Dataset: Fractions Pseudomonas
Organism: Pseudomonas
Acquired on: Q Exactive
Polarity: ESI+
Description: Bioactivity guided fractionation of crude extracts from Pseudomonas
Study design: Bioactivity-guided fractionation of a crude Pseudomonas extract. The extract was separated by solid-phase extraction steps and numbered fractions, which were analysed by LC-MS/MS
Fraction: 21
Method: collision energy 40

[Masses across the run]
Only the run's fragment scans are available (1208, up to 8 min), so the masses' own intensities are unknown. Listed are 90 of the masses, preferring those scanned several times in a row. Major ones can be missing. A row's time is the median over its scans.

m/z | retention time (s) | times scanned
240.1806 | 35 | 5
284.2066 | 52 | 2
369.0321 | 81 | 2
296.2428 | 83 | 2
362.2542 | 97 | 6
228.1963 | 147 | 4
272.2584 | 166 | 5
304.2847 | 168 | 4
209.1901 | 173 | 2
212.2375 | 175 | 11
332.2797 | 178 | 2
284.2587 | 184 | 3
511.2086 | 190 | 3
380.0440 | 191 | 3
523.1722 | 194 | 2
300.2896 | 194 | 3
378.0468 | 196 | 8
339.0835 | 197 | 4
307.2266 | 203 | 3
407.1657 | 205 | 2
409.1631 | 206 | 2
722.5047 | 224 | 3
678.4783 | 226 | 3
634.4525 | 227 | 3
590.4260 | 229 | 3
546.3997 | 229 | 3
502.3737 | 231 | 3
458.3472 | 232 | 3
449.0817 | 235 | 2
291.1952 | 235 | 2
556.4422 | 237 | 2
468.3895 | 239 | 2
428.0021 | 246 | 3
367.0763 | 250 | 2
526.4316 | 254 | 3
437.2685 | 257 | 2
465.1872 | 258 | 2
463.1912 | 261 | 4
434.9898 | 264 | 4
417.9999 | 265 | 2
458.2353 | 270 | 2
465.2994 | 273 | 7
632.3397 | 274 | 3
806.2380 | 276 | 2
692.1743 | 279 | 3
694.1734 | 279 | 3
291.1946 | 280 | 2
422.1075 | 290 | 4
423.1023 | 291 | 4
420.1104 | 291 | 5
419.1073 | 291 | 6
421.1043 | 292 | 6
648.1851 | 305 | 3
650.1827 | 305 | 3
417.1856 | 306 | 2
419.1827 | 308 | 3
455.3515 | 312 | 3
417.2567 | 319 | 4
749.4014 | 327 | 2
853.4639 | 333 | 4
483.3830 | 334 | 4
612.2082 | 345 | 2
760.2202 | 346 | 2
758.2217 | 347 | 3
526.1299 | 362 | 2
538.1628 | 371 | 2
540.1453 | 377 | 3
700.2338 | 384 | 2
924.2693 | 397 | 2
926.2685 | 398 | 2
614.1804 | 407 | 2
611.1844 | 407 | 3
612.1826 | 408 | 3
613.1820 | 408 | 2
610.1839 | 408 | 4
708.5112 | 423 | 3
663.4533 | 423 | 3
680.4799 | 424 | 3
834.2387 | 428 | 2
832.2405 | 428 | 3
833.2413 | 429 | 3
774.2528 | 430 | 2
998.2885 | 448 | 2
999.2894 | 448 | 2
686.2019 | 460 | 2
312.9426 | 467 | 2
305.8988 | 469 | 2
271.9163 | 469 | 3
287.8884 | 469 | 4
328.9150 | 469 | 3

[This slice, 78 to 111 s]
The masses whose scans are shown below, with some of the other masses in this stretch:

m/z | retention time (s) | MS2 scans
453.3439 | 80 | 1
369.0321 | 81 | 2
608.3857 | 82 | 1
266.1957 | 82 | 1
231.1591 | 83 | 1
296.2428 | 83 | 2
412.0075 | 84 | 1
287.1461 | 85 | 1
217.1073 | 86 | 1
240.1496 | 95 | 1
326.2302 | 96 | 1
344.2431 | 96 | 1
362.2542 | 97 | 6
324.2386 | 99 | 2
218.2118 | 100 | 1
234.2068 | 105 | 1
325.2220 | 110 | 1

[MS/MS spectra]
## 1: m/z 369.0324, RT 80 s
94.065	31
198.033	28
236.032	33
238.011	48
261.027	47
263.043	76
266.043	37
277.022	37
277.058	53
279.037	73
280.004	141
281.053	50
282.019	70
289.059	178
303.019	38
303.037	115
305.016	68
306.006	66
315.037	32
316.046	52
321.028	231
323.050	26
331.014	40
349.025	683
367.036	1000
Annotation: Precursor loses HF to 349.025, CH4S to 321.028.

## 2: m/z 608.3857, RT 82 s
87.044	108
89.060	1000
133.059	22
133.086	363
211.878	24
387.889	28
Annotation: [M+NH4]+ of C26H54O14: HO-PEG13-OH, OCCOCCOCCOCCOCCOCCOCCOCCOCCOCCOCCOCCOCCO, or an isomer much like it. Confidence 0.96. Class: Organooxygen compounds.
Fragment ions: 87.044: C4H7O2+; 89.060: C4H9O2+; 133.086: C6H13O3+
Chance of each structure for C26H54O14 [M+NH4]+: 48% HO-PEG13-OH, OCCOCCOCCOCCOCCOCCOCCOCCOCCOCCOCCOCCOCCO; 52% not listed

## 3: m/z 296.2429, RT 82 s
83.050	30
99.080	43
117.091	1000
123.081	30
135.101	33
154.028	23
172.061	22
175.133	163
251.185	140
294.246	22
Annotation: C14H34NO5+; most likely C14H30O5 as [M+NH4]+. No structure assigned. Confidence 0.86. Class: Organooxygen compounds.
Fragment ions: 99.080: C6H11O+; 117.091: C6H13O2+; 251.185: C12H27O5+ loss of C2H7N
Chance of each structure for C14H30O5 [M+NH4]+: 36% CCOCC(C)OCC(C)OCC(C)OCC(C)O; 6% 2-[2-[2-(2-ethoxypropoxy)propoxy]propoxy]propan-1-ol, CCOC(C)COC(C)COC(C)COC(C)CO; 58% not listed

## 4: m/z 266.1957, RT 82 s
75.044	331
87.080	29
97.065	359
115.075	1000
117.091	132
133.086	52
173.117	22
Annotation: C12H28NO5+; most likely C12H24O5 as [M+NH4]+. No structure assigned. Confidence 0.97.
Fragment ions: 75.044: C3H7O2+; 97.065: C6H9O+; 115.075: C6H11O2+; 117.091: C6H13O2+; 133.086: C6H13O3+

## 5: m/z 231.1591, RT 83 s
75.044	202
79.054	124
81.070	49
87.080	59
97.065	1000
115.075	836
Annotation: Elutes with scan 4, and the two masses fit one molecule, C12H24O5, as [M+NH4]+ there and [M+H-H2O]+ here. The ion is then C12H23O4+.
Fragment ions: 75.044: C3H7O2+; 79.054: C6H7+; 81.070: C6H9+; 87.080: C5H11O+; 97.065: C6H9O+; 115.075: C6H11O2+

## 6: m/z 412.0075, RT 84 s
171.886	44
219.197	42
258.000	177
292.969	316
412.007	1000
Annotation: [M+H]+ of C20H11Cl2N3OS; best candidate, uncertain: Pyonitrin D, Oc1ccccc1-c1nc(-c2nc3c(Cl)cccc3c3c(Cl)c[nH]c23)cs1. Confidence 0.68. Class: Quinolines and derivatives.
Fragment ions: 292.969: C13H7Cl2N2S+; 412.007: C20H12Cl2N3OS+ (precursor)
Chance of each structure for C20H11Cl2N3OS [M+H]+: 68% Pyonitrin D, Oc1ccccc1-c1nc(-c2nc3c(Cl)cccc3c3c(Cl)c[nH]c23)cs1; 32% not listed

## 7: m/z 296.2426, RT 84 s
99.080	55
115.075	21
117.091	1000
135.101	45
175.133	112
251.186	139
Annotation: C14H34NO5+; most likely C14H30O5 as [M+NH4]+. No structure assigned. Confidence 0.87. Class: Organooxygen compounds.
Fragment ions: 99.080: C6H11O+; 117.091: C6H13O2+; 135.101: C6H15O3+; 251.186: C12H27O5+ loss of C2H7N
Chance of each structure for C14H30O5 [M+NH4]+: 37% CCOCC(C)OCC(C)OCC(C)OCC(C)O; 6% 2-[2-[2-(2-ethoxypropoxy)propoxy]propoxy]propan-1-ol, CCOC(C)COC(C)COC(C)COC(C)CO; 57% not listed

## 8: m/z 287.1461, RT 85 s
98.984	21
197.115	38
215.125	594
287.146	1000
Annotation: C12H24NaO6+; most likely C12H24O6 as [M+Na]+. No structure assigned. Confidence 0.80.
Fragment ions: 197.115: C9H18NaO3+ loss of C3H6O3; 215.125: C9H20NaO4+ loss of C3H4O2; 287.146: C12H24NaO6+ (precursor)
Chance of each structure for C12H24O6 [M+Na]+: 6% 18-Crown-6, C1COCCOCCOCCOCCOCCO1; 5% CC(O)COC(C)COC(C)COC(C)C(=O)O (in silico); 3% CC(C)OCCOCCOCCOC(C)C(=O)O (in silico); 86% not listed

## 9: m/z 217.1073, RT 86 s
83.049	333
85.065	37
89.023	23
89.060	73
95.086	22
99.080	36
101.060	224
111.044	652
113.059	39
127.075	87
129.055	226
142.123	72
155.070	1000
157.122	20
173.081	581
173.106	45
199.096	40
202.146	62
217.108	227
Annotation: Tentatively Lactone G (AA-DEG), O=C1CCCCC(=O)OCCOCCO1 or a related isomer (C10H16O5, [M+H]+). Confidence 0.61.
Fragment ions: 83.049: C5H7O+; 89.060: C4H9O2+; 101.060: C5H9O2+; 111.044: C6H7O2+; 127.075: C7H11O2+ loss of C3H6O3; 129.055: C6H9O3+ loss of C4H8O2; 155.070: C8H11O3+ loss of C2H6O2; 173.081: C8H13O4+ loss of C2H4O; 217.108: C10H17O5+ (precursor)
Chance of each structure for C10H16O5 [M+H]+: 31% Lactone G (AA-DEG), O=C1CCCCC(=O)OCCOCCO1; 69% not listed

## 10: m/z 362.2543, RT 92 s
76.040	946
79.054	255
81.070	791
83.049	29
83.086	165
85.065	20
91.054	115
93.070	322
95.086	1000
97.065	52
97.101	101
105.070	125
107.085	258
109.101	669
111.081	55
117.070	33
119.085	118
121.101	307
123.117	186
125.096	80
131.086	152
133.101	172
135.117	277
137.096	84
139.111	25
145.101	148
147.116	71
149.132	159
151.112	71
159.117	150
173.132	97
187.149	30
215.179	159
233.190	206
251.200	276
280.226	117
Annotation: C18H36NO6+; most likely C18H35NO6 as [M+H]+. No structure assigned. Confidence 0.98. Class: Carboxylic acids and derivatives.
Fragment ions: 76.040: C2H6NO2+; 79.054: C6H7+; 81.070: C6H9+; 83.086: C6H11+; 91.054: C7H7+; 93.070: C7H9+; 95.086: C7H11+; 97.065: C6H9O+; 97.101: C7H13+; 105.070: C8H9+; 107.085: C8H11+; 109.101: C8H13+; 111.081: C7H11O+; 119.085: C9H11+; 121.101: C9H13+; 123.117: C9H15+; 125.096: C8H13O+; 131.086: C10H11+; 133.101: C10H13+; 135.117: C10H15+; 137.096: C9H13O+; 145.101: C11H13+; 147.116: C11H15+; 149.132: C11H17+; 151.112: C10H15O+; 159.117: C12H15+; 173.132: C13H17+; 215.179: C16H23+; 233.190: C16H25O+; 251.200: C16H27O2+; 280.226: C17H30NO2+
Chance of each structure for C18H35NO6 [M+H]+: 16% O=C(O)CNC(=O)CCCCCCCC(O)C(O)CCCCCCO (in silico); 84% not listed

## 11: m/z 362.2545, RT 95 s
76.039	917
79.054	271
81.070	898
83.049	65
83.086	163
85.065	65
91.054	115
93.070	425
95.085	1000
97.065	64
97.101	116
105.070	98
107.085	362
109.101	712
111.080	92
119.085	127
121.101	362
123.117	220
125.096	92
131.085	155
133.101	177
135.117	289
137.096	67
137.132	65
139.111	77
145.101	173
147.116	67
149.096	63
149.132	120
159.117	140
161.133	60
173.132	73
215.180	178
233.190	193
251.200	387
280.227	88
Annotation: C18H36NO6+; most likely C18H35NO6 as [M+H]+. No structure assigned. Confidence 0.97. Class: Carboxylic acids and derivatives.
Fragment ions: 76.039: C2H6NO2+; 79.054: C6H7+; 81.070: C6H9+; 83.049: C5H7O+; 83.086: C6H11+; 85.065: C5H9O+; 91.054: C7H7+; 93.070: C7H9+; 95.085: C7H11+; 97.065: C6H9O+; 97.101: C7H13+; 105.070: C8H9+; 107.085: C8H11+; 109.101: C8H13+; 111.080: C7H11O+; 119.085: C9H11+; 121.101: C9H13+; 123.117: C9H15+; 125.096: C8H13O+; 131.085: C10H11+; 133.101: C10H13+; 135.117: C10H15+; 137.096: C9H13O+; 137.132: C10H17+; 139.111: C9H15O+; 145.101: C11H13+; 147.116: C11H15+; 149.096: C10H13O+; 149.132: C11H17+; 159.117: C12H15+; 161.133: C12H17+; 173.132: C13H17+; 215.180: C16H23+; 233.190: C16H25O+; 251.200: C16H27O2+; 280.227: C17H30NO2+
Chance of each structure for C18H35NO6 [M+H]+: 16% O=C(O)CNC(=O)CCCCCCCC(O)C(O)CCCCCCO (in silico); 84% not listed

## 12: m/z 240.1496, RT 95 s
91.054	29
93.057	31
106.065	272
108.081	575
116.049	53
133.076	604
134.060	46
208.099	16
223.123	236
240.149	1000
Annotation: [M+H]+ of Ditolylguanidine (C15H17N3); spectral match. c1ccc(C)c(NC(N)=Nc2ccccc2C)c1. Compound class: Benzene and substituted derivatives.
Fragment ions: 91.054: C7H7+ from *c1ccccc1C; 106.065: C7H8N+ from *Nc1ccccc1C; 108.081: C7H10N+ from *Nc1ccccc1C; 116.049: C8H6N+; 133.076: C8H9N2+ from *C(N)=Nc1ccccc1C; 223.123: C15H15N2+ loss of NH3; 240.149: C15H18N3+ (precursor)

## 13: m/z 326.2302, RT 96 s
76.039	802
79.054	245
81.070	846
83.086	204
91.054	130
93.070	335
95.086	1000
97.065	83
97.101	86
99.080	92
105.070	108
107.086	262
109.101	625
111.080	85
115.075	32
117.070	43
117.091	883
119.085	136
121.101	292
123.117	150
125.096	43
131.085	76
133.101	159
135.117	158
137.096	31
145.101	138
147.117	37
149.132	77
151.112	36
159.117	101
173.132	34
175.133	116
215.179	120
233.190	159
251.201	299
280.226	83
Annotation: Formula candidates: C16H33NNaO4+, score 0.11. By mass alone: 123.117 C9H15+, 121.101 C9H13+, 119.085 C9H11+, 117.091 C6H13O2+, 111.080 C7H11O+, 109.101 C8H13+, 107.086 C8H11+, 105.070 C8H9+, 99.080 C6H11O+, 97.101 C7H13+, 97.065 C6H9O+, 95.086 C7H11+, 93.070 C7H9+, 91.054 C7H7+, 83.086 C6H11+, 81.070 C6H9+, 79.054 C6H7+, 76.039 C2H6NO2+.

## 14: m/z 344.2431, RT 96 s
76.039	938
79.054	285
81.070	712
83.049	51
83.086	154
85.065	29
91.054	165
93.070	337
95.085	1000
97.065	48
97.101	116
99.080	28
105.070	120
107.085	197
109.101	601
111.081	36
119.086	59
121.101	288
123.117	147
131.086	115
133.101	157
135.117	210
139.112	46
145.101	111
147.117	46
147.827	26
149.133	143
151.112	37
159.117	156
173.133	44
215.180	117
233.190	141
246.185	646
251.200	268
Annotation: Elutes with scan 10, and the two masses fit one molecule, C18H35NO6, as [M+H]+ there and [M+H-H2O]+ here. The ion is then C18H34NO5+.
Fragment ions: 76.039: C2H6NO2+; 79.054: C6H7+; 81.070: C6H9+; 83.049: C5H7O+; 83.086: C6H11+; 91.054: C7H7+; 93.070: C7H9+; 95.085: C7H11+; 97.065: C6H9O+; 97.101: C7H13+; 105.070: C8H9+; 107.085: C8H11+; 109.101: C8H13+; 119.086: C9H11+; 121.101: C9H13+; 123.117: C9H15+; 131.086: C10H11+; 133.101: C10H13+; 135.117: C10H15+; 139.112: C9H15O+; 145.101: C11H13+; 147.117: C11H15+; 149.133: C11H17+; 159.117: C12H15+; 173.133: C13H17+; 215.180: C16H23+; 233.190: C16H25O+; 246.185: C16H24NO+; 251.200: C16H27O2+ loss of C2H7NO3
Chance of each structure for C18H33NO5 [M+H]+: 9% O=C(O)CNC(=O)CCCCCCCCC(=O)CCCCCCO (in silico); 3% 16-(carboxymethylamino)-16-oxohexadecanoic acid, O=C(O)CCCCCCCCCCCCCCC(=O)NCC(=O)O (in silico); 88% not listed

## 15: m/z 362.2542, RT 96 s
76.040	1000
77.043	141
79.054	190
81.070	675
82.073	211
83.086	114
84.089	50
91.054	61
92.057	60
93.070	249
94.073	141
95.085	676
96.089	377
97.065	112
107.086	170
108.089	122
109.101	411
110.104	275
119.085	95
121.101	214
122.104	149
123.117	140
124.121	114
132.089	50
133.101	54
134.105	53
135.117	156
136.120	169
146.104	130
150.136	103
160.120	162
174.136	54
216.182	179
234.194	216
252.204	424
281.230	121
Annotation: C18H36NO6+; most likely C18H35NO6 as [M+H]+. No structure assigned. Confidence 0.92. Class: Carboxylic acids and derivatives. A better scan would help confirm this.
Fragment ions: 76.040: C2H6NO2+; 79.054: C6H7+; 81.070: C6H9+; 83.086: C6H11+; 91.054: C7H7+; 93.070: C7H9+; 95.085: C7H11+; 97.065: C6H9O+; 107.086: C8H11+; 109.101: C8H13+; 119.085: C9H11+; 121.101: C9H13+; 123.117: C9H15+; 133.101: C10H13+; 135.117: C10H15+
Chance of each structure for C18H35NO6 [M+H]+: 15% O=C(O)CNC(=O)CCCCCCCC(O)C(O)CCCCCCO (in silico); 85% not listed

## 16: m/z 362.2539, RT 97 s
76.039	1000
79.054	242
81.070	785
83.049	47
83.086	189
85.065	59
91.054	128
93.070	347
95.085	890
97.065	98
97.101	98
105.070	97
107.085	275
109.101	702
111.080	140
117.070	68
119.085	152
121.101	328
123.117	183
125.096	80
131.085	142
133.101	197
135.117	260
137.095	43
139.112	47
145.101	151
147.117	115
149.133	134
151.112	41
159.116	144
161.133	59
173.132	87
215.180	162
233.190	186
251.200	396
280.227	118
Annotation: C18H36NO6+; most likely C18H35NO6 as [M+H]+. No structure assigned. Confidence 0.97. Class: Carboxylic acids and derivatives.
Fragment ions: 76.039: C2H6NO2+; 79.054: C6H7+; 81.070: C6H9+; 83.049: C5H7O+; 83.086: C6H11+; 85.065: C5H9O+; 91.054: C7H7+; 93.070: C7H9+; 95.085: C7H11+; 97.065: C6H9O+; 97.101: C7H13+; 105.070: C8H9+; 107.085: C8H11+; 109.101: C8H13+; 111.080: C7H11O+; 117.070: C9H9+; 119.085: C9H11+; 121.101: C9H13+; 123.117: C9H15+; 125.096: C8H13O+; 131.085: C10H11+; 133.101: C10H13+; 135.117: C10H15+; 137.095: C9H13O+; 139.112: C9H15O+; 145.101: C11H13+; 147.117: C11H15+; 149.133: C11H17+; 151.112: C10H15O+; 159.116: C12H15+; 161.133: C12H17+; 173.132: C13H17+; 215.180: C16H23+; 233.190: C16H25O+; 251.200: C16H27O2+; 280.227: C17H30NO2+
Chance of each structure for C18H35NO6 [M+H]+: 16% O=C(O)CNC(=O)CCCCCCCC(O)C(O)CCCCCCO (in silico); 84% not listed

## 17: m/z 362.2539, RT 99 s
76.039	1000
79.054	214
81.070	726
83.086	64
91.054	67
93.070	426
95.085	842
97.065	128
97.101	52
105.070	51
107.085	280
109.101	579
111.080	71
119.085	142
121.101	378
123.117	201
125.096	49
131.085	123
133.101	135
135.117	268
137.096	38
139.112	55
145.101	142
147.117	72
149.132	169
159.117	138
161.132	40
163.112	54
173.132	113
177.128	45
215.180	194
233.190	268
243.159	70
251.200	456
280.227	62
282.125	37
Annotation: C18H36NO6+; most likely C18H35NO6 as [M+H]+. No structure assigned. Confidence 0.96. Class: Carboxylic acids and derivatives.
Fragment ions: 76.039: C2H6NO2+; 79.054: C6H7+; 81.070: C6H9+; 83.086: C6H11+; 91.054: C7H7+; 93.070: C7H9+; 95.085: C7H11+; 97.065: C6H9O+; 97.101: C7H13+; 105.070: C8H9+; 107.085: C8H11+; 109.101: C8H13+; 111.080: C7H11O+; 119.085: C9H11+; 121.101: C9H13+; 123.117: C9H15+; 125.096: C8H13O+; 131.085: C10H11+; 133.101: C10H13+; 135.117: C10H15+; 139.112: C9H15O+; 145.101: C11H13+; 147.117: C11H15+; 149.132: C11H17+; 159.117: C12H15+; 161.132: C12H17+; 163.112: C11H15O+; 173.132: C13H17+; 177.128: C12H17O+; 215.180: C16H23+; 233.190: C16H25O+; 243.159: C13H23O4+; 251.200: C16H27O2+; 280.227: C17H30NO2+
Chance of each structure for C18H35NO6 [M+H]+: 16% O=C(O)CNC(=O)CCCCCCCC(O)C(O)CCCCCCO (in silico); 84% not listed

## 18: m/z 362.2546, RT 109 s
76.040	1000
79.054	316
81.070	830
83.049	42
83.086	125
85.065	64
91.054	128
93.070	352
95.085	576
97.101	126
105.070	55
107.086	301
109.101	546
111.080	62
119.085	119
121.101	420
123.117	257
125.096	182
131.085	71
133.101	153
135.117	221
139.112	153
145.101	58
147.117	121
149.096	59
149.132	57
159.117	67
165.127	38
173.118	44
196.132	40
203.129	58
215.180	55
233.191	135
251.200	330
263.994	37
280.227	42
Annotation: C18H36NO6+; most likely C18H35NO6 as [M+H]+. No structure assigned. Confidence 0.95.
Fragment ions: 76.040: C2H6NO2+; 79.054: C6H7+; 81.070: C6H9+; 83.049: C5H7O+; 83.086: C6H11+; 85.065: C5H9O+; 91.054: C7H7+; 93.070: C7H9+; 95.085: C7H11+; 97.101: C7H13+; 105.070: C8H9+; 107.086: C8H11+; 109.101: C8H13+; 111.080: C7H11O+; 119.085: C9H11+; 121.101: C9H13+; 123.117: C9H15+; 125.096: C8H13O+; 131.085: C10H11+; 133.101: C10H13+; 135.117: C10H15+; 139.112: C9H15O+; 145.101: C11H13+; 147.117: C11H15+; 149.096: C10H13O+; 149.132: C11H17+; 159.117: C12H15+; 196.132: C11H18NO2+; 215.180: C16H23+; 251.200: C16H27O2+; 280.227: C17H30NO2+
Chance of each structure for C18H35NO6 [M+H]+: 16% O=C(O)CNC(=O)CCCCCCCC(O)C(O)CCCCCCO (in silico); 84% not listed

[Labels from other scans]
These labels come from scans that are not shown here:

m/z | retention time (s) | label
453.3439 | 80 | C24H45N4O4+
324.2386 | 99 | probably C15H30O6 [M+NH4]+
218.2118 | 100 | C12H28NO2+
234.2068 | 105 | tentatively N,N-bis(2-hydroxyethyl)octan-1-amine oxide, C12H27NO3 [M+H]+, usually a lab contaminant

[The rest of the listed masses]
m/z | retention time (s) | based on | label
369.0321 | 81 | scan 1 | unknown
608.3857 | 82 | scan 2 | HO-PEG13-OH or an isomer, C26H54O14 [M+NH4]+, usually a lab contaminant
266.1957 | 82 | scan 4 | probably C12H24O5 [M+NH4]+
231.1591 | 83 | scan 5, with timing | probably [M+H-H2O]+ of the molecule that gives 266.1957 (C12H24O5)
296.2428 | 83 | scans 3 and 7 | probably C14H30O5 [M+NH4]+
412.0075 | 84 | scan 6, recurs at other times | tentatively Pyonitrin D, C20H11Cl2N3OS [M+H]+ (perhaps background, or a peak's tail)
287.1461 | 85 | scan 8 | probably C12H24O6 [M+Na]+
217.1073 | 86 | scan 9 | tentatively Lactone G (AA-DEG) or an isomer, C10H16O5 [M+H]+, usually a lab contaminant
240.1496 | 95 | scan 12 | putatively Ditolylguanidine, C15H17N3 [M+H]+, usually a lab contaminant
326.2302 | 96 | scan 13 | unknown
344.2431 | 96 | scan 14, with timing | probably [M+H-H2O]+ of the molecule that gives 362.2542 (C18H35NO6)
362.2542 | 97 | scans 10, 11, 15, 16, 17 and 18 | probably C18H35NO6 [M+H]+
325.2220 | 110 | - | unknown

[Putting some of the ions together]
- At 82 s, 2 masses probably come from one molecule, C12H24O5: 266.1957 [M+NH4]+ and 231.1591 [M+H-H2O]+.
- At 97 s, 2 masses probably come from one molecule, C18H35NO6: 362.2542 [M+H]+ and 344.2431 [M+H-H2O]+.